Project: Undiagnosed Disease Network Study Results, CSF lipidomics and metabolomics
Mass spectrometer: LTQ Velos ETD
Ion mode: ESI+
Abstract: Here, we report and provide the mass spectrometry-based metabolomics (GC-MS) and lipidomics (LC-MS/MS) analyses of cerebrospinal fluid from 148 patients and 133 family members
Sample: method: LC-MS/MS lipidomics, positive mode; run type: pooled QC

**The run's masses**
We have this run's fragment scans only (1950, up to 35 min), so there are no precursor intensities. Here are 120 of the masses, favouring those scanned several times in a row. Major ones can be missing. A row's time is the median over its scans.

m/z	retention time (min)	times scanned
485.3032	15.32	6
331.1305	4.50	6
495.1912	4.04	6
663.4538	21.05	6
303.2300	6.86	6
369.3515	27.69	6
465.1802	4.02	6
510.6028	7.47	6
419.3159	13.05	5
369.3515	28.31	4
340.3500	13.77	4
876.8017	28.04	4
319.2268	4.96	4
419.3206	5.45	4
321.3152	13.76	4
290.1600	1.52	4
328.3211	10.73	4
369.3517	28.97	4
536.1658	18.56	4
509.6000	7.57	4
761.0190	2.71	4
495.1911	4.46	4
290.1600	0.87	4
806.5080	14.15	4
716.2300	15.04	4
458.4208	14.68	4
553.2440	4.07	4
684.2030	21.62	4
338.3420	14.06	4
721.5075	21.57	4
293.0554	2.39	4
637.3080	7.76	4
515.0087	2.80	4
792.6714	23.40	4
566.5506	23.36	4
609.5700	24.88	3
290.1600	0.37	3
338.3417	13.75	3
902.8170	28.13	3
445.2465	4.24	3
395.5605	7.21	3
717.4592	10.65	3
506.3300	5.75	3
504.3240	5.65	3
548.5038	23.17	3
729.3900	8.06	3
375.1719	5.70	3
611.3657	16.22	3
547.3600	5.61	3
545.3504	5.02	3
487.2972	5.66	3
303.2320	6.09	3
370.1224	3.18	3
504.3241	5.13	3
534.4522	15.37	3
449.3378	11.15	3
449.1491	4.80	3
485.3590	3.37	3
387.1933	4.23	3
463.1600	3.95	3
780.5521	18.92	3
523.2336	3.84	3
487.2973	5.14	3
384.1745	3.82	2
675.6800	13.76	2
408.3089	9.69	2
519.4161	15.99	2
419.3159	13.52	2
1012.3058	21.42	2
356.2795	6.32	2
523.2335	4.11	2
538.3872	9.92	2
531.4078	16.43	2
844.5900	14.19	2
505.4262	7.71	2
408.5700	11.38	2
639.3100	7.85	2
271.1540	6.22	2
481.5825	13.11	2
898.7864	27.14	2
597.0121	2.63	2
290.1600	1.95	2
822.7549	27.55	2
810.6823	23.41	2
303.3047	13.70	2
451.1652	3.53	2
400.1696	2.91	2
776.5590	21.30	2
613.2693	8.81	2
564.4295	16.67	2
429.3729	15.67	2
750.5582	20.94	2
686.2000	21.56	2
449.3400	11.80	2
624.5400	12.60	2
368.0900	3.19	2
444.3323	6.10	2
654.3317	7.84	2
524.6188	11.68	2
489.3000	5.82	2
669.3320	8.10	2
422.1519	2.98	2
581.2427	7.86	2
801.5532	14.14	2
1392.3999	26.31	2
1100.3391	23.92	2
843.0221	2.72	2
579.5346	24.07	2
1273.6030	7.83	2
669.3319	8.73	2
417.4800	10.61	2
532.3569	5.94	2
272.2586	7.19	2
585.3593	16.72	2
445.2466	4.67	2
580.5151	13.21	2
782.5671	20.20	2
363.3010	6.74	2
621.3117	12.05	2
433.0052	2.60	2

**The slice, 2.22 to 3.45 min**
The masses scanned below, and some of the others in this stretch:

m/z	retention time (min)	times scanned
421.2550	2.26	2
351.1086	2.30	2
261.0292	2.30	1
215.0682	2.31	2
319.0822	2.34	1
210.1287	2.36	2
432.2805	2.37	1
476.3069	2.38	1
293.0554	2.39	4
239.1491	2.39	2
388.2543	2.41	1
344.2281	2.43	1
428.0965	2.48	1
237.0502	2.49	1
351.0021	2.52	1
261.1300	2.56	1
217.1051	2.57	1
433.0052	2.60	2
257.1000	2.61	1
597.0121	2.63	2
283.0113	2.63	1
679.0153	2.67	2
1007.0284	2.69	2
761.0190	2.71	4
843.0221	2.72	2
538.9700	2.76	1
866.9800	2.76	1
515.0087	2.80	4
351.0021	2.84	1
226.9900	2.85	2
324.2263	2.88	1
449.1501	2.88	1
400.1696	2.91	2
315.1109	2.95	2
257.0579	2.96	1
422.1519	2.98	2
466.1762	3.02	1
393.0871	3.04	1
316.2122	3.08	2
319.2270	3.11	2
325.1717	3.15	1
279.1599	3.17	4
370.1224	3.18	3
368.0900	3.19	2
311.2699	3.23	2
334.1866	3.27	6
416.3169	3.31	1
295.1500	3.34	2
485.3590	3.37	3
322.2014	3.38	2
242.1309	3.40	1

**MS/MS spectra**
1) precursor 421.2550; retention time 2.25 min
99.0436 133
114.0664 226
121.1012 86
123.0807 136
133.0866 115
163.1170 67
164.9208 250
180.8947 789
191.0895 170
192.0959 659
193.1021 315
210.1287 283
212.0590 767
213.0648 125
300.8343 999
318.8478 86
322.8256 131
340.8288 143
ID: Low-mass fragments fit 133.0866 C6H13O3+, 123.0807 C8H11O+, 121.1012 C9H13+, 114.0664 C4H8N3O+.

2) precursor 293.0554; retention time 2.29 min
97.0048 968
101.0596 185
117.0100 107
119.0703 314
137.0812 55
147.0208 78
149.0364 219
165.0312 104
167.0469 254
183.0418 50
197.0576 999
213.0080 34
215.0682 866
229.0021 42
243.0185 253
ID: Low-mass fragments fit 137.0812 C5H13O4+, 119.0703 C5H11O3+, 101.0596 C5H9O2+. Ranked ion formulas (unconfirmed): C7H19O8P2+ 0.25.

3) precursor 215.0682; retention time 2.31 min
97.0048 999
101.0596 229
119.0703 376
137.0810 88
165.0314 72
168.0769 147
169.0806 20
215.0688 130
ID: Tentative composition C6H16O6P+. (p = 0.68). Likely class: Organic phosphonic acids and derivatives.
Annotated peaks: 215.0688 C6H16O6P+ precursor | 165.0314 C5H10O4P+ | 119.0703 C5H11O3+ (loss of CH5O3P) | 101.0596 C5H9O2+ | 97.0048 CH6O3P+

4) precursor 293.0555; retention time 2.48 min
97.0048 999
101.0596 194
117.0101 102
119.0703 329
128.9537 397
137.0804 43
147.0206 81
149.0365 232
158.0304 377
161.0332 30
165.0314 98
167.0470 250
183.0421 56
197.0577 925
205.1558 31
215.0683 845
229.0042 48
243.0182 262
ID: Low-mass fragments fit 119.0703 C5H11O3+. Ranked ion formulas (unconfirmed): C7H19O8P2+ 0.11.

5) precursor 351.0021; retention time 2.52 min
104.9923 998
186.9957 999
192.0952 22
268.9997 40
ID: Likely salt cluster ion: C8H12O8Na5+. (p = 0.97)

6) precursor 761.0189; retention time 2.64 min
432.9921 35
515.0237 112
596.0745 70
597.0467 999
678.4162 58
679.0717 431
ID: Likely salt cluster ion: C18H27O18Na10+. A better scan would help confirm this. (p = 0.84)

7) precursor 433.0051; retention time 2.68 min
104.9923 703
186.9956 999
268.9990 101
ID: Likely salt cluster ion: C10H15O10Na6+. (p = 0.87)

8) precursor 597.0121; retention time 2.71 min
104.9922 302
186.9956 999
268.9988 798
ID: Likely salt cluster ion: C14H21O14Na8+. (p = 0.94)

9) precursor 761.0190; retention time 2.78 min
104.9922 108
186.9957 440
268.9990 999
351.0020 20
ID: Likely salt cluster ion: C18H27O18Na10+. (p = 0.85)

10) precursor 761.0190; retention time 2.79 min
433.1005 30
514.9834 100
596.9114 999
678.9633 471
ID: Likely salt cluster ion: C18H27O18Na10+. A better scan would help confirm this. (p = 0.84)

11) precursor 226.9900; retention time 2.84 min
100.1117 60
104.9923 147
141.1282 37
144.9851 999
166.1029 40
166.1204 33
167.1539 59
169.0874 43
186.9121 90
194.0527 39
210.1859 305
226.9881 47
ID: Likely inorganic or metal-containing ion. A better scan would help confirm this. (p = 0.78)

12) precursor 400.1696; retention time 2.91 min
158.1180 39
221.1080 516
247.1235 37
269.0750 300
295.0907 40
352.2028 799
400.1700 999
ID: Quetiapine Sulfoxide, C21H25N3O3S, [M+H]+, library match (level 2). SMILES c1ccc2c(c1)N=C(N1CCN(CCOCCO)CC1)c1ccccc1S2=O.
Annotated peaks: 400.1700 C21H26N3O3S+ precursor | 352.2028 C21H26N3O2+ (loss of OS) | 295.0907 C17H15N2OS+ | 269.0750 C15H13N2OS+ | 247.1235 C17H15N2+ | 221.1080 C15H13N2+ | 158.1180 C8H16NO2+

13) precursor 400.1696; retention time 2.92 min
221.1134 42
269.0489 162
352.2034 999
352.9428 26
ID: [M+H]+ of C21H25N3O3S, probably Quetiapine Sulfoxide, [O-][S+]1c2ccccc2N=C(N2CCN(CCOCCO)CC2)c2ccccc21. (p = 0.81).
Annotated peaks: 352.2034 C21H26N3O2+ (loss of OS)
Possible structures for C21H25N3O3S [M+H]+ (probability): Quetiapine Sulfoxide, [O-][S+]1c2ccccc2N=C(N2CCN(CCOCCO)CC2)c2ccccc21 81% | none of these 19%

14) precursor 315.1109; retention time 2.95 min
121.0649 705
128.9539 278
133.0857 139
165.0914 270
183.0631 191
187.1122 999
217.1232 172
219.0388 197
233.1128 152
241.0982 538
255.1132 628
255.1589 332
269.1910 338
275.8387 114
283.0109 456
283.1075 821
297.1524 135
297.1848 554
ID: Low-mass fragments fit 165.0914 C10H13O2+, 133.0857 C6H13O3+, 121.0649 C8H9O+.

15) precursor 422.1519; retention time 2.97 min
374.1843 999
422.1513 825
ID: Appears at about the same time as scan 12, and together they fit one molecule, C21H25N3O3S, as [M+H]+ there and [M+Na]+ here. [M+Na]+ of C21H25N3O3S, probably Quetiapine Sulfoxide, [O-][S+]1c2ccccc2N=C(N2CCN(CCOCCO)CC2)c2ccccc21. This ion alone may not settle the call. (p = 0.76).
Annotated peaks: 422.1513 C21H25N3NaO3S+ precursor | 374.1843 C21H25N3NaO2+ (loss of OS)

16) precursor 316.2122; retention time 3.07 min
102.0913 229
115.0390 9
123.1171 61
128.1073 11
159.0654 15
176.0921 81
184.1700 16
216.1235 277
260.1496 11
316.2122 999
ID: Ion formula C16H30NO5+; adduct and structure open. (p = 1.00). Likely class: Fatty Acyls.
Annotated peaks: 316.2122 C16H30NO5+ precursor | 260.1496 C12H22NO5+ (loss of C4H8) | 216.1235 C10H18NO4+ | 184.1700 C11H22NO+ | 176.0921 C7H14NO4+ | 159.0654 C7H11O4+ | 128.1073 C7H14NO+ | 123.1171 C9H15+ | 102.0913 C5H12NO+

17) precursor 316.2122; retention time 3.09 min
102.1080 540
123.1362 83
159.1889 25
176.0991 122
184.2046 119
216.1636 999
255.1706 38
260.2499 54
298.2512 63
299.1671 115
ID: Tentative composition C16H30NO5+. A better scan would help confirm this. Some main peaks are unassigned, so the spectrum may be mixed.

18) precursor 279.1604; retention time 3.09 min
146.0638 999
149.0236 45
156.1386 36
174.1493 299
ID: Tentative composition C16H23O4+. A better scan would help confirm this. Some main peaks are unassigned, so the spectrum may be mixed.

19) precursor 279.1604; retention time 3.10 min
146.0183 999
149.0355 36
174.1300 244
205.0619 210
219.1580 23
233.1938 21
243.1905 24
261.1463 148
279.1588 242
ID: Tentative composition C16H23O4+. A better scan would help confirm this. Some main peaks are unassigned, so the spectrum may be mixed.

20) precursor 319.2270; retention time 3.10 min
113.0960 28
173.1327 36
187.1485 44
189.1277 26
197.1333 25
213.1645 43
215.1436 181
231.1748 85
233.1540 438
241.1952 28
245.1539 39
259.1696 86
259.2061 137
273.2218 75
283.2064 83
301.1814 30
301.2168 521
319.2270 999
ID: Ion formula C20H31O3+; adduct and structure open. (p = 1.00).
Annotated peaks: 319.2270 C20H31O3+ precursor | 301.2168 C20H29O2+ (loss of H2O) | 283.2064 C20H27O+ (loss of 2 H2O) | 273.2218 C19H29O+ (loss of CH2O2) | 259.2061 C18H27O+ (loss of C2H4O2) | 259.1696 C17H23O2+ (loss of C3H8O) | 245.1539 C16H21O2+ (loss of C4H10O) | 241.1952 C18H25+ (loss of C2H6O3) | 233.1540 C15H21O2+ (loss of C5H10O) | 231.1748 C16H23O+ (loss of C4H8O2) | 215.1436 C15H19O+ | 213.1645 C16H21+ | 189.1277 C13H17O+ | 187.1485 C14H19+ | 173.1327 C13H17+ | 113.0960 C7H13O+

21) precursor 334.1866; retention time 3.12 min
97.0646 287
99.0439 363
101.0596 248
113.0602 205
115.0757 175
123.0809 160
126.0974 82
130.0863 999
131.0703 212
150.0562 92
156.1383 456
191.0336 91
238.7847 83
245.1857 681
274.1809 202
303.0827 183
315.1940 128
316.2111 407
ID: Tentative composition C15H28NO7+. A better scan would help confirm this. (p = 0.85).
Annotated peaks: 156.1383 C9H18NO+ | 131.0703 C6H11O3+ | 123.0809 C8H11O+ | 115.0757 C6H11O2+ | 113.0602 C6H9O2+ | 101.0596 C5H9O2+ | 99.0439 C5H7O2+ | 97.0646 C6H9O+

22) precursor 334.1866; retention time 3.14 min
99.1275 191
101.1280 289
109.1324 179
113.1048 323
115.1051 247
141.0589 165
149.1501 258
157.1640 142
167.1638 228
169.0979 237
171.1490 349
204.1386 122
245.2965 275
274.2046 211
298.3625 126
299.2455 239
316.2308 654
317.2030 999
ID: Tentative composition C15H28NO7+. A better scan would help confirm this. Some main peaks are unassigned, so the spectrum may be mixed.

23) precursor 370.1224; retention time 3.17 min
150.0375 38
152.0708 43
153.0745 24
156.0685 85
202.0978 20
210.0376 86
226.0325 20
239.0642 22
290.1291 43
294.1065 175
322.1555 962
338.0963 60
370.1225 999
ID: Ranked ion formulas (unconfirmed): C19H20N3O3S+ 0.85. The first would be C19H19N3O3S as [M+H]+. Under C19H20N3O3S+: fragment formulas: 338.0963 C18H16N3O2S+, 322.1555 C19H20N3O2+, 294.1065 C17H16N3S+, 290.1291 C18H16N3O+, 210.0376 C13H8NS+, 152.0708 C8H10NO2+.

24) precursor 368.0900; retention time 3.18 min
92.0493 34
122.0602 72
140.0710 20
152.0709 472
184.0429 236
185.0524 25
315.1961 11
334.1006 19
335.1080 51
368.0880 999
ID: Low-mass fragments fit 152.0709 C8H10NO2+, 122.0602 C7H8NO+, 92.0493 C6H6N+.

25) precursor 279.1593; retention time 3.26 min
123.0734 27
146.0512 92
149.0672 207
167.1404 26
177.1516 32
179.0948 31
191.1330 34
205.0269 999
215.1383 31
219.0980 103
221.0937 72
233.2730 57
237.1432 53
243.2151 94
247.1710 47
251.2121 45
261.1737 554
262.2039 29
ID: Ion formula C16H23O4+; adduct and structure open. A better scan would help confirm this. Some main peaks are unassigned, so the spectrum may be mixed.

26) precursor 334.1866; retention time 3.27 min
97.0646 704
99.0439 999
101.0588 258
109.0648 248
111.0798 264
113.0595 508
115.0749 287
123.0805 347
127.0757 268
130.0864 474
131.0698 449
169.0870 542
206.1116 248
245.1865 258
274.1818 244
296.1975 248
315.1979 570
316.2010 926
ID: Ion formula C15H28NO7+; adduct and structure open. A better scan would help confirm this. (p = 0.95).
Annotated peaks: 169.0870 C9H13O3+ | 131.0698 C6H11O3+ | 127.0757 C7H11O2+ | 123.0805 C8H11O+ | 115.0749 C6H11O2+ | 113.0595 C6H9O2+ | 111.0798 C7H11O+ | 109.0648 C7H9O+ | 99.0439 C5H7O2+ | 97.0646 C6H9O+

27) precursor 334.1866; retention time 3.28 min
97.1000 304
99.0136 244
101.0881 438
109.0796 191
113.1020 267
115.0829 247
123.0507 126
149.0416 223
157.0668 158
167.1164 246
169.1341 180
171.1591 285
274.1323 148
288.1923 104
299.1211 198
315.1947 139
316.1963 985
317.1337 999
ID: Tentative composition C15H28NO7+. A better scan would help confirm this. Some main peaks are unassigned, so the spectrum may be mixed.

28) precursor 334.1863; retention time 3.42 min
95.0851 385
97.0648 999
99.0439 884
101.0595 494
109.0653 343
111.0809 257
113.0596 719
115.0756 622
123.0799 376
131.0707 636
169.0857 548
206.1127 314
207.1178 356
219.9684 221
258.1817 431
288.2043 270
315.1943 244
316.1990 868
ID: Likely formula C15H24O7 ([M+NH4]+, ion C15H28NO7+). A better scan would help confirm this. (p = 0.75).
Annotated peaks: 169.0857 C9H13O3+ | 131.0707 C6H11O3+ | 123.0799 C8H11O+ | 115.0756 C6H11O2+ | 113.0596 C6H9O2+ | 111.0809 C7H11O+ | 109.0653 C7H9O+ | 101.0595 C5H9O2+ | 99.0439 C5H7O2+ | 97.0648 C6H9O+ | 95.0851 C7H11+

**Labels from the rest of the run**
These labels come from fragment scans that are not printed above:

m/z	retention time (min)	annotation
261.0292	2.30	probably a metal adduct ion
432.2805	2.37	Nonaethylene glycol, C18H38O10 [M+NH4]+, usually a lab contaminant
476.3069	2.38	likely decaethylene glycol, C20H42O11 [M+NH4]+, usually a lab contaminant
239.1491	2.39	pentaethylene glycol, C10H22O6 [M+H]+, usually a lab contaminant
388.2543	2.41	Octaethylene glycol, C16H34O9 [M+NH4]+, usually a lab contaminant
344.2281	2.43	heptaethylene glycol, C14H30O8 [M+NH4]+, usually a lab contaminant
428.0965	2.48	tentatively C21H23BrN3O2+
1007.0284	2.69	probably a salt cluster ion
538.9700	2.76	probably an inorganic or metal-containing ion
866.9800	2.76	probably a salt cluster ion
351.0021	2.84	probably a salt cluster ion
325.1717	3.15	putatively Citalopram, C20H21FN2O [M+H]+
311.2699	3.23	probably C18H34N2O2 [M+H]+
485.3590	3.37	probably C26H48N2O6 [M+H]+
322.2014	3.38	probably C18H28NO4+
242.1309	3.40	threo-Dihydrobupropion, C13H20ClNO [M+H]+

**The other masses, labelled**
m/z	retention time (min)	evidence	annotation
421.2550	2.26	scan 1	no label
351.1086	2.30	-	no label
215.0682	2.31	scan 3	tentatively C6H16O6P+
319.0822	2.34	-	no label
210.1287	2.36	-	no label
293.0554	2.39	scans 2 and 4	no label
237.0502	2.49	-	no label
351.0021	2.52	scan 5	probably a salt cluster ion
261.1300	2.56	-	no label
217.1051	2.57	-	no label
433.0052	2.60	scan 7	probably a salt cluster ion
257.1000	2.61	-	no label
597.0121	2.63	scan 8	probably a salt cluster ion
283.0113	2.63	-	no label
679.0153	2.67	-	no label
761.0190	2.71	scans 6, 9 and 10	probably a salt cluster ion
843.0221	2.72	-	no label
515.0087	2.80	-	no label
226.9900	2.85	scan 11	probably an inorganic or metal-containing ion
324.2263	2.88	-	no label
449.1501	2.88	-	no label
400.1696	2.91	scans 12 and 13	putatively Quetiapine Sulfoxide, C21H25N3O3S [M+H]+
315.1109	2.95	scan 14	no label
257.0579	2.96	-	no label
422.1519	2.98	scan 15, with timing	probably [M+Na]+ of the molecule that gives 400.1696 (putatively Quetiapine Sulfoxide)
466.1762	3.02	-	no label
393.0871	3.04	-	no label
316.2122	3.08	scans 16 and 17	C16H30NO5+
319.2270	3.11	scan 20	C20H31O3+
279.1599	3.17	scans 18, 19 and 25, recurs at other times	tentatively C16H23O4+ (the spectrum may be mixed) (perhaps background, or a peak's tail)
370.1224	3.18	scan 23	no label
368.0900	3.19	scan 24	no label
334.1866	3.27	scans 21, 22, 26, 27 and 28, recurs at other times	probably C15H24O7 [M+NH4]+ (perhaps background, or a peak's tail)
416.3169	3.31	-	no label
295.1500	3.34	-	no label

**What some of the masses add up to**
- At 2.91 min, 2 masses probably come from one molecule, putatively Quetiapine Sulfoxide (C21H25N3O3S): 400.1696 [M+H]+ and 422.1519 [M+Na]+.